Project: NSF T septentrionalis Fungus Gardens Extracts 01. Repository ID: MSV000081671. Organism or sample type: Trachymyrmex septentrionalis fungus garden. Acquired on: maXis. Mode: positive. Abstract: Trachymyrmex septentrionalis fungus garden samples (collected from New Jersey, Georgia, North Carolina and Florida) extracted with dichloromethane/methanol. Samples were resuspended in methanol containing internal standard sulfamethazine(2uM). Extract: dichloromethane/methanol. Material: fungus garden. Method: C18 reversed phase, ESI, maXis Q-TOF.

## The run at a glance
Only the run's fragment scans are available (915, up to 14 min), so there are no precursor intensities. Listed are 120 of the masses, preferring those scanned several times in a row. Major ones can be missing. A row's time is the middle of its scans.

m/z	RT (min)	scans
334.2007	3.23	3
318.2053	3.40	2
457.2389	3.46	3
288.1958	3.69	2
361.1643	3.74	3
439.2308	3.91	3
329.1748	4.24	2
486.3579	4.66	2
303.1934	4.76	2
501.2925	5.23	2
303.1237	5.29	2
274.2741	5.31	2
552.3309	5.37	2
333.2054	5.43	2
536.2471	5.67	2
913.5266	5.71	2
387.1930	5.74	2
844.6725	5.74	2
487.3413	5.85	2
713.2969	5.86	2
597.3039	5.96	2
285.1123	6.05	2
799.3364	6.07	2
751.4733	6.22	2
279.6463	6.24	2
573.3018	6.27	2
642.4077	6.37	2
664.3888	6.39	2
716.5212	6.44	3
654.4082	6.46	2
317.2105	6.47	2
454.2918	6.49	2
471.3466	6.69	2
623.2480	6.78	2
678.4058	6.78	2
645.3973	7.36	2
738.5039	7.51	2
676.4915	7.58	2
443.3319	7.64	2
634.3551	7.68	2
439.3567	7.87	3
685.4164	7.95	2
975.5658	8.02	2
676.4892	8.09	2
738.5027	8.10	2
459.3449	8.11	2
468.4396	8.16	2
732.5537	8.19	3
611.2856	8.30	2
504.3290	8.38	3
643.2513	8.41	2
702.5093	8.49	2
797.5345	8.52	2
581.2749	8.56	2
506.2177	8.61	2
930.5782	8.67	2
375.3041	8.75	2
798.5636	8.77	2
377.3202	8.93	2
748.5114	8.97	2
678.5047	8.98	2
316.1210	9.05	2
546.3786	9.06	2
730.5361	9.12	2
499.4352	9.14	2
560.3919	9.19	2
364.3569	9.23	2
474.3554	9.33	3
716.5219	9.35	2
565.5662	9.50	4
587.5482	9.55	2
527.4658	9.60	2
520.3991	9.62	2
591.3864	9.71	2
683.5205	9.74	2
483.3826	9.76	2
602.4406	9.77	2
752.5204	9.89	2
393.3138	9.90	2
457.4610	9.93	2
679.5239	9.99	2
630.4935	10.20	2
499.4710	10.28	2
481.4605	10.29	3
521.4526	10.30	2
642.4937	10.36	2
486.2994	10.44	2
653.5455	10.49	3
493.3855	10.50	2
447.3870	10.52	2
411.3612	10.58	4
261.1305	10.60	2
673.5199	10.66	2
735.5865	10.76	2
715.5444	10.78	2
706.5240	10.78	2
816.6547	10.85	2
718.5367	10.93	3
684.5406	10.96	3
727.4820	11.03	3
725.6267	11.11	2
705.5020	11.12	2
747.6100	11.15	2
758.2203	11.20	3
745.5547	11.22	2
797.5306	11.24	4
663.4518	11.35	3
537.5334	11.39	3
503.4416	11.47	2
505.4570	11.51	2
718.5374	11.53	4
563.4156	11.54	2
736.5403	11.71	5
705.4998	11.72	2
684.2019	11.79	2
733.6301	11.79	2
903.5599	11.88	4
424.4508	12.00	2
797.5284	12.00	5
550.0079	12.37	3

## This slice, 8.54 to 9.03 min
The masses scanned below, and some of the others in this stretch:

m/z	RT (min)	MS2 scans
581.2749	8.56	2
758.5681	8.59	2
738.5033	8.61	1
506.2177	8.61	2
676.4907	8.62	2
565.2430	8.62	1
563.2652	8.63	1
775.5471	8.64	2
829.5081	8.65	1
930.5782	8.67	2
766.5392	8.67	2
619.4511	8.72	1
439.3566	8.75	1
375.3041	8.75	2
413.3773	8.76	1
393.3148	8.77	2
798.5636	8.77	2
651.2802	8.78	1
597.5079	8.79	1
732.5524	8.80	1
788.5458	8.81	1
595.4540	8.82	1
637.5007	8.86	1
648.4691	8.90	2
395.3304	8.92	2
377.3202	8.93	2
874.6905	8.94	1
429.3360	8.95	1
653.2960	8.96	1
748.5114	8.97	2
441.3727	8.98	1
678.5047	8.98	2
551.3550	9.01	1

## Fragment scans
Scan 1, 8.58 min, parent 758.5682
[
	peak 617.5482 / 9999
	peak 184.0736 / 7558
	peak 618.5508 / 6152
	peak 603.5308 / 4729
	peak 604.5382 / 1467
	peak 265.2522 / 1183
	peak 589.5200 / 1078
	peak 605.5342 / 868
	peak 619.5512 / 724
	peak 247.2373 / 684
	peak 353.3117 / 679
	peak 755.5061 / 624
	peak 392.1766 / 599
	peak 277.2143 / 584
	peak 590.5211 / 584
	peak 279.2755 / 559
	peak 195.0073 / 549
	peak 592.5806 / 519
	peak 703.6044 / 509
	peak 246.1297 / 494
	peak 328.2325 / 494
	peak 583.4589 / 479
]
Composition C42H81NO8P+; not identified further. Class: Glycerophospholipids.
Peak assignments:
617.5482 C40H73O4+ loss of C2H8NO4P
589.5200 C38H69O4+ loss of C4H12NO4P
265.2522 C18H33O+
184.0736 C5H15NO4P+

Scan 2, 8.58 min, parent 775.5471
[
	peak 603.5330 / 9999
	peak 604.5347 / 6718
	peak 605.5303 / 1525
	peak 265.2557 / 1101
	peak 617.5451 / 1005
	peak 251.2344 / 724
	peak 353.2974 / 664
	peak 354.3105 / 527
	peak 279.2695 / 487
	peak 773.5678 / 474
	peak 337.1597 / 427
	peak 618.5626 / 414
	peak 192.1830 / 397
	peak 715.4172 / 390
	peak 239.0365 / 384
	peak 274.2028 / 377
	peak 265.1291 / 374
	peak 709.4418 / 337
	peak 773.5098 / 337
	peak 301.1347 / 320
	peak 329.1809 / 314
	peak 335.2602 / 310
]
Best ion formula, uncertain: C42H80O10P+.
Peak assignments:
603.5330 C39H71O4+ loss of C3H9O6P

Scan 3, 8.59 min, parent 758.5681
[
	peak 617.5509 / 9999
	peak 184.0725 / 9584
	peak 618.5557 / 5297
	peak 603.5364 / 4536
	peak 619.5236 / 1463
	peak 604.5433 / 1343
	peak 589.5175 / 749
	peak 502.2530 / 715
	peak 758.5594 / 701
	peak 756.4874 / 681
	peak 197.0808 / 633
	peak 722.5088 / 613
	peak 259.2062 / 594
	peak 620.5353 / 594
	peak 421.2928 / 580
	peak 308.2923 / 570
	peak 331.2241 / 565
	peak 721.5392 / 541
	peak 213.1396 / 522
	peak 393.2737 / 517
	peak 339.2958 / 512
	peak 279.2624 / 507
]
Composition C42H81NO8P+; not identified further. Class: Glycerophospholipids.
Peak assignments:
620.5353 C35H75NO5P+ loss of C7H6O3
619.5236 C39H72O3P+ loss of C3H9NO5
618.5557 C36H77NO4P+ loss of C6H4O4
617.5509 C40H73O4+ loss of C2H8NO4P
604.5433 C35H75NO4P+ loss of C7H6O4
603.5364 C39H71O4+ loss of C3H10NO4P
589.5175 C38H69O4+ loss of C4H12NO4P
421.2928 C25H41O5+
259.2062 C18H27O+
197.0808 C10H13O4+
184.0725 C5H15NO4P+

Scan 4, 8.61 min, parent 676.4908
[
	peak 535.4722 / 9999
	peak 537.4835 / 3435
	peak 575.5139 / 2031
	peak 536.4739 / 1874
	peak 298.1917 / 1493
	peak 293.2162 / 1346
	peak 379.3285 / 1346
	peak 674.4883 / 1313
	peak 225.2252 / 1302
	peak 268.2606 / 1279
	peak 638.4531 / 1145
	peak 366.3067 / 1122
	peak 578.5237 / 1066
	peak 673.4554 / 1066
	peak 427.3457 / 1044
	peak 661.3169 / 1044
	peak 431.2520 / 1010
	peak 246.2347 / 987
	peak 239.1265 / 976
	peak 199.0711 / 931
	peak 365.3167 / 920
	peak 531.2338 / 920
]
Level 3: PE 31:1 | C36H70NO8P | [M+H]+.
Peak assignments:
535.4722 C34H63O4+ loss of C2H8NO4P
365.3167 C20H46O3P+
239.1265 C13H19O4+

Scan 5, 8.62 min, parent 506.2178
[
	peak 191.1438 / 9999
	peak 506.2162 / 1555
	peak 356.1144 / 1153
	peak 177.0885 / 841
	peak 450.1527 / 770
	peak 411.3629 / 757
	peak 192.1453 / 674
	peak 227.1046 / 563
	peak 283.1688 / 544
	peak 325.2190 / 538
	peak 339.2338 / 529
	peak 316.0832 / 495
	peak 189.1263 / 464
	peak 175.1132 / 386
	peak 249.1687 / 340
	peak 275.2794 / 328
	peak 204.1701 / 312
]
Best ion formula, uncertain: C30H36NO2S2+.
Peak assignments:
506.2162 C30H36NO2S2+ precursor
356.1144 C20H22NOS2+ loss of C10H14O
316.0832 C17H18NOS2+ loss of C13H18O
283.1688 C19H23O2+
191.1438 C13H19O+
189.1263 C13H17O+

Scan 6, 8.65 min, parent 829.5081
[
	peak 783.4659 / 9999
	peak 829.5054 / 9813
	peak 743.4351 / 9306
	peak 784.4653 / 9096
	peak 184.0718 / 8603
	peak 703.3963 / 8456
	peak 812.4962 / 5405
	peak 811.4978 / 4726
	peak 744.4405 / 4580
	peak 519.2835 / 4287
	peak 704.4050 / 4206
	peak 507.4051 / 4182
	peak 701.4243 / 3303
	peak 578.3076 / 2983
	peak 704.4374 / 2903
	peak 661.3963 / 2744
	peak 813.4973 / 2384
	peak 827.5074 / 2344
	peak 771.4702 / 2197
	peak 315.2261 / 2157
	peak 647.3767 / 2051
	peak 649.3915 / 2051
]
Neutral losses: H2O to 811.4978, C2H6O to 783.4659.

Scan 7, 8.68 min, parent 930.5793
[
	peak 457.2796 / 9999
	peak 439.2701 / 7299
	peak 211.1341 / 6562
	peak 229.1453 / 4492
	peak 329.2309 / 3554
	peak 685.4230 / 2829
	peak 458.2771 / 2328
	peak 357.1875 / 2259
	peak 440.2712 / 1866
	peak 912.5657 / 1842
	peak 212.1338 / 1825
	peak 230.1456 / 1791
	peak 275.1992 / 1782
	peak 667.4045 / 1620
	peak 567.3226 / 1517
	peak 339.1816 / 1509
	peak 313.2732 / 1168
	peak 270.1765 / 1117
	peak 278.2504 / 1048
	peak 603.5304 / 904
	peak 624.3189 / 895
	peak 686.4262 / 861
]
Best ion formula, uncertain: C48H84NO16+.
Peak assignments:
912.5657 C48H82NO15+ loss of H2O
667.4045 C36H59O11+
457.2796 C24H41O8+
439.2701 C24H39O7+
339.1816 C21H25NO3+•
329.2309 C18H33O5+
313.2732 C19H37O3+
275.1992 C18H27O2+
229.1453 C15H19NO+•

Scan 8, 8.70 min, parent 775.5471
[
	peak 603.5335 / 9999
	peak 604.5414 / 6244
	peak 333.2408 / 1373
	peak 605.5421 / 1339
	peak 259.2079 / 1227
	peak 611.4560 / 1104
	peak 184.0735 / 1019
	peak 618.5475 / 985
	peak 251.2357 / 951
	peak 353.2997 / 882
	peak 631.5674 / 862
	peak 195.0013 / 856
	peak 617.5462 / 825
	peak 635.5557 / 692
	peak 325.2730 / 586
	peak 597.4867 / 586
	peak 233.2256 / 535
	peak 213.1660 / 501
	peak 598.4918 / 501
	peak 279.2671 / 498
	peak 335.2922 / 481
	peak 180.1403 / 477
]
Ion C42H80O10P+, likely [M+H]+ of C42H79O10P; structure open. Class: Glycerophospholipids.
Peak assignments:
631.5674 C41H75O4+ loss of CH5O6P
611.4560 C39H64O3P+
604.5414 C39H72O4+•
603.5335 C39H71O4+ loss of C3H9O6P
333.2408 C21H33O3+
325.2730 C20H37O3+
279.2671 C19H35O+
251.2357 C17H31O+
233.2256 C17H29+

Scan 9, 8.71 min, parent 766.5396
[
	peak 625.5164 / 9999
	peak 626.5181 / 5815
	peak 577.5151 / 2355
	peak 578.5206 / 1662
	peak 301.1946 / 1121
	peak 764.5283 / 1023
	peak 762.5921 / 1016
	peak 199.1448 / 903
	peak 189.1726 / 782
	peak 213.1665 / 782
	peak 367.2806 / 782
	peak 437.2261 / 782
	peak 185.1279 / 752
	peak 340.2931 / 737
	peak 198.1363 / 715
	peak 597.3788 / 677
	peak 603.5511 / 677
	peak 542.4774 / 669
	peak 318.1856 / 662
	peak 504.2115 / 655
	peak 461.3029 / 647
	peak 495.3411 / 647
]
Composition C43H77NO8P+; not identified further.

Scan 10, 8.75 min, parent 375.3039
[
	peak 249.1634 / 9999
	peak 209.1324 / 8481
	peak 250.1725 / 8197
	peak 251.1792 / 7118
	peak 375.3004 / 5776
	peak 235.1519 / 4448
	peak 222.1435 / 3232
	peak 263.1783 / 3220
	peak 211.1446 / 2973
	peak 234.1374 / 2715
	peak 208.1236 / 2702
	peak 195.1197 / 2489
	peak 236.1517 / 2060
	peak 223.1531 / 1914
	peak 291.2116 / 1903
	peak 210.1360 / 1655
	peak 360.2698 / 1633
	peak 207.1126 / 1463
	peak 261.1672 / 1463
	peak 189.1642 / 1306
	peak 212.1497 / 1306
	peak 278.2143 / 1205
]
Ranked ion formulas (unconfirmed): C28H39+ 0.78. Under C28H39+: assigned ions: 291.2116 C22H27+, 263.1783 C20H23+, 251.1792 C19H23+, 249.1634 C19H21+, 209.1324 C16H17+, 189.1642 C14H21+.

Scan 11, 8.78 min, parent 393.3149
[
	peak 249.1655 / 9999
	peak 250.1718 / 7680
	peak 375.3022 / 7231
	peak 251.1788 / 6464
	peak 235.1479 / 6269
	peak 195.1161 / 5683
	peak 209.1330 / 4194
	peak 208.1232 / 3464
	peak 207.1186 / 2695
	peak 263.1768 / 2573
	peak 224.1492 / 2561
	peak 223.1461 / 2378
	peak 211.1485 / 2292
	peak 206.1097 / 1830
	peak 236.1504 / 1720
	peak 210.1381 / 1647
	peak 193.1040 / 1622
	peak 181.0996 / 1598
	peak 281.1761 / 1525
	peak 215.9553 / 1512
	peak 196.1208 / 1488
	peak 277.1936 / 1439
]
Best ion formula, uncertain: C28H41O+. This scan alone may not settle the call.

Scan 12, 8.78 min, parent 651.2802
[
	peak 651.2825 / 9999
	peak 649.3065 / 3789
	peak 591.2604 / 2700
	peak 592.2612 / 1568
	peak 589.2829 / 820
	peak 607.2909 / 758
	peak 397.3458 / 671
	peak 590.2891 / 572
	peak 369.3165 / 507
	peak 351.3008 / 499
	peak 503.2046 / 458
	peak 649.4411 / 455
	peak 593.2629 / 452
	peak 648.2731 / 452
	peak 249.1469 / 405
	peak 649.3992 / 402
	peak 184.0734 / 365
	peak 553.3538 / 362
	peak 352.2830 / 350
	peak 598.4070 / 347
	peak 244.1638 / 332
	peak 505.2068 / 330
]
Best ion formula, uncertain: C37H39N4O7+.

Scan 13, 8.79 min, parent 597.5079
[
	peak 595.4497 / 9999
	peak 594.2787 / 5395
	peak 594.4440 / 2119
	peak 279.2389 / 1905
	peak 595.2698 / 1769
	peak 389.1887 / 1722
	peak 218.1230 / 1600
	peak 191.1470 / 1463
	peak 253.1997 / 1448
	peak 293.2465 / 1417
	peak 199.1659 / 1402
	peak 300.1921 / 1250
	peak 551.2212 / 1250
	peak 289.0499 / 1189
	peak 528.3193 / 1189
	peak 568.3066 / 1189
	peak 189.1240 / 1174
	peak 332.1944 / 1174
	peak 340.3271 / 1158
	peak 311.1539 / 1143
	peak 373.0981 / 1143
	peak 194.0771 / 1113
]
Best ion formula, uncertain: C36H69O6+. This scan alone may not settle the call. Some main peaks are unassigned, so the spectrum may be mixed.

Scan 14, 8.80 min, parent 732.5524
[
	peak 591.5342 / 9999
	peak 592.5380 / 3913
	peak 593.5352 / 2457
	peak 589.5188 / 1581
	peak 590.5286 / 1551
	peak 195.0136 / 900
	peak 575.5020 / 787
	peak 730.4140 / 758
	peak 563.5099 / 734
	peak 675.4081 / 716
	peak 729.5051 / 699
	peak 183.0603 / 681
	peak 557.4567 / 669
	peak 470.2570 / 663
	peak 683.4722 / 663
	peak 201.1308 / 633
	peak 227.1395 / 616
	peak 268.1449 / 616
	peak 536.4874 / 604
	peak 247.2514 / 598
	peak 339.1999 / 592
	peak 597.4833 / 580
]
PE 35:1, C40H78NO8P, [M+H]+; phosphatidylethanolamine by its class-specific fragments.
Peak assignments:
597.4833 C32H70O7P+ loss of C8H9NO
591.5342 C38H71O4+ loss of C2H8NO4P
590.5286 C34H73NO4P+ loss of C6H6O4
589.5188 C38H69O4+
575.5020 C37H67O4+
227.1395 C9H24O4P+

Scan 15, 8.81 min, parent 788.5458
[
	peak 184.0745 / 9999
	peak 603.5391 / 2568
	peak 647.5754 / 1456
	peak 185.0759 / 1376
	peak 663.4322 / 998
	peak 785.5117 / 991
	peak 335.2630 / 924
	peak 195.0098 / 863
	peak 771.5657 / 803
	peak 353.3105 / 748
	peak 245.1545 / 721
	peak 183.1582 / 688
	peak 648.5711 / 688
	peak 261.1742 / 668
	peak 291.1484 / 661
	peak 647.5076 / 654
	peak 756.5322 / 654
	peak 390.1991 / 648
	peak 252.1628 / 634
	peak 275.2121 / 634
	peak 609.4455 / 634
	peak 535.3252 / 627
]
Best ion formula, uncertain: C42H79NO10P+.

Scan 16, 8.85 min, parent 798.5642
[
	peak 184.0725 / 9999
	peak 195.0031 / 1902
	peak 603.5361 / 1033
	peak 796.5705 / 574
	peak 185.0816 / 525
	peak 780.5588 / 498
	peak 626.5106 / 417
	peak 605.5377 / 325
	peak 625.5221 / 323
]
Ion C44H81NO9P+, likely [M+H]+ of C44H80NO9P; structure open. Class: Glycerophospholipids.
Peak assignments:
603.5361 C39H71O4+ loss of C5H10NO5P
185.0816 C9H13O4+
184.0725 C5H15NO4P+

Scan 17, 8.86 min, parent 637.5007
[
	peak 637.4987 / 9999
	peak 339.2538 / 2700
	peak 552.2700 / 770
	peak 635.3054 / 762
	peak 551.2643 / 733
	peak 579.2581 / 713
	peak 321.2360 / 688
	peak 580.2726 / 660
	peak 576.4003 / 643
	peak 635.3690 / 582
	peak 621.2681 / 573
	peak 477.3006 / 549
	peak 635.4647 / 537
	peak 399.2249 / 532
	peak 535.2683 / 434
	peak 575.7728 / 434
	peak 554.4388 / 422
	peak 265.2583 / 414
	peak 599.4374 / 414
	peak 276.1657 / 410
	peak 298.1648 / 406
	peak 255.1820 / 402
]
Best ion formula, uncertain: C36H70NaO7+. Another ion of the same compound would help confirm this.

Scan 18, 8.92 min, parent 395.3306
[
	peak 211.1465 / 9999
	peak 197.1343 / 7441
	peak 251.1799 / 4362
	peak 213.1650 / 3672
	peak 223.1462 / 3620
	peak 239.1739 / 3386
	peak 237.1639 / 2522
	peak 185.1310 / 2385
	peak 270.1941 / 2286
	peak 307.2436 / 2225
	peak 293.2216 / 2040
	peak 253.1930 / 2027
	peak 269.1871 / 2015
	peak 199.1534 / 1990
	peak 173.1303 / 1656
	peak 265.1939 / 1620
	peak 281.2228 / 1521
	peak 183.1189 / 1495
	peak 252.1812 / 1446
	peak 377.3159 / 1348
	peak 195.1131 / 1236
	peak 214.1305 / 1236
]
Best ion formula, uncertain: C28H43O+.

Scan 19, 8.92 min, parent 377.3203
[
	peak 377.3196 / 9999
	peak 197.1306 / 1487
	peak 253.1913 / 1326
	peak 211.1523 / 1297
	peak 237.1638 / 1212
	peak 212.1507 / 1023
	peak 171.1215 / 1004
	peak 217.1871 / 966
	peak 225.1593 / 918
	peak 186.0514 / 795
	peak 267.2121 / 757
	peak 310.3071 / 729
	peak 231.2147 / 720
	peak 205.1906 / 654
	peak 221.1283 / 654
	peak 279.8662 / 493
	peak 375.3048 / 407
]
Best ion formula, uncertain: C28H41+. This scan alone may not settle the call.

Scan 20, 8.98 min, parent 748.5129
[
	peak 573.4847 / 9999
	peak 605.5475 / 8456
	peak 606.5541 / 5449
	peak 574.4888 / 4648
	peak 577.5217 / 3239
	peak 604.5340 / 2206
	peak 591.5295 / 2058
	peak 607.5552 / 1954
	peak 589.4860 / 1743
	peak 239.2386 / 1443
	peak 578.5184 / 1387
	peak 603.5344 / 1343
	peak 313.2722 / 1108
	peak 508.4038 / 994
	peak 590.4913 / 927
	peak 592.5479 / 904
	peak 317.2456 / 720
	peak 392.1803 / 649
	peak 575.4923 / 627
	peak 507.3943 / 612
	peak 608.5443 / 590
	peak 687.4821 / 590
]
Best ion formula, uncertain: C39H75NO10P+. This scan alone may not settle the call.

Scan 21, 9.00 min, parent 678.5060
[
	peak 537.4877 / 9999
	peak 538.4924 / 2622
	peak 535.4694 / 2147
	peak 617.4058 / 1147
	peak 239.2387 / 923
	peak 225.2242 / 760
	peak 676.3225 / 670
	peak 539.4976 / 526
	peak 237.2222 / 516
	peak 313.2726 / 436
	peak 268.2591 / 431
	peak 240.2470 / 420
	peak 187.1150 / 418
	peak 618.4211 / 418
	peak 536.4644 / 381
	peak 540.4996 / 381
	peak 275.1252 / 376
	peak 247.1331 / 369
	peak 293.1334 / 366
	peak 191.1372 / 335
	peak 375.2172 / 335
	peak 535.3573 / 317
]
PE 31:0, C36H72NO8P, [M+H]+; phosphatidylethanolamine by its class-specific fragments.
Peak assignments:
537.4877 C34H65O4+ loss of C2H8NO4P
535.4694 C34H63O4+
313.2726 C19H37O3+
237.2222 C16H29O+

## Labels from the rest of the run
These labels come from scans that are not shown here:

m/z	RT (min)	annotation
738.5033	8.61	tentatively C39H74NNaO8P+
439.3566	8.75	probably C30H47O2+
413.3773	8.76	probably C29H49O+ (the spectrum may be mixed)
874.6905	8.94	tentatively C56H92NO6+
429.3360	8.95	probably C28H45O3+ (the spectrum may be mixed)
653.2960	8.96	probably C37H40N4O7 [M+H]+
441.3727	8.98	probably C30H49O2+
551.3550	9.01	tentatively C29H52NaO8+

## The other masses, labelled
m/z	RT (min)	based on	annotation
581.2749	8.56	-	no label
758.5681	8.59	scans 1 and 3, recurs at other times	C42H81NO8P+ (perhaps background, or a peak's tail)
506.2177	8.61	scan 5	tentatively C30H36NO2S2+
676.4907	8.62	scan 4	PE 31:1, C36H70NO8P [M+H]+
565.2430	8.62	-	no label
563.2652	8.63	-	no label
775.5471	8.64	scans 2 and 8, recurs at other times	probably C42H79O10P [M+H]+ (perhaps background, or a peak's tail)
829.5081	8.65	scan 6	no label
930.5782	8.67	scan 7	tentatively C48H84NO16+
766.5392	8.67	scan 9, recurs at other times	probably C43H77NO8P+ (perhaps background, or a peak's tail)
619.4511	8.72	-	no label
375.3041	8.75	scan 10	no label
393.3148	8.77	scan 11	tentatively C28H41O+
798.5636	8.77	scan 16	probably C44H80NO9P [M+H]+
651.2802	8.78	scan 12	tentatively C37H39N4O7+
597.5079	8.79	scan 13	tentatively C36H69O6+ (the spectrum may be mixed)
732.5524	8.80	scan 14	PE 35:1, C40H78NO8P [M+H]+
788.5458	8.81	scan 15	tentatively C42H79NO10P+
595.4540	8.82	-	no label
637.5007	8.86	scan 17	tentatively C36H70NaO7+
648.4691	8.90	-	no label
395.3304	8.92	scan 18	tentatively C28H43O+
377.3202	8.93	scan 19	tentatively C28H41+
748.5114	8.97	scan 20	tentatively C39H75NO10P+
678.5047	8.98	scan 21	PE 31:0, C36H72NO8P [M+H]+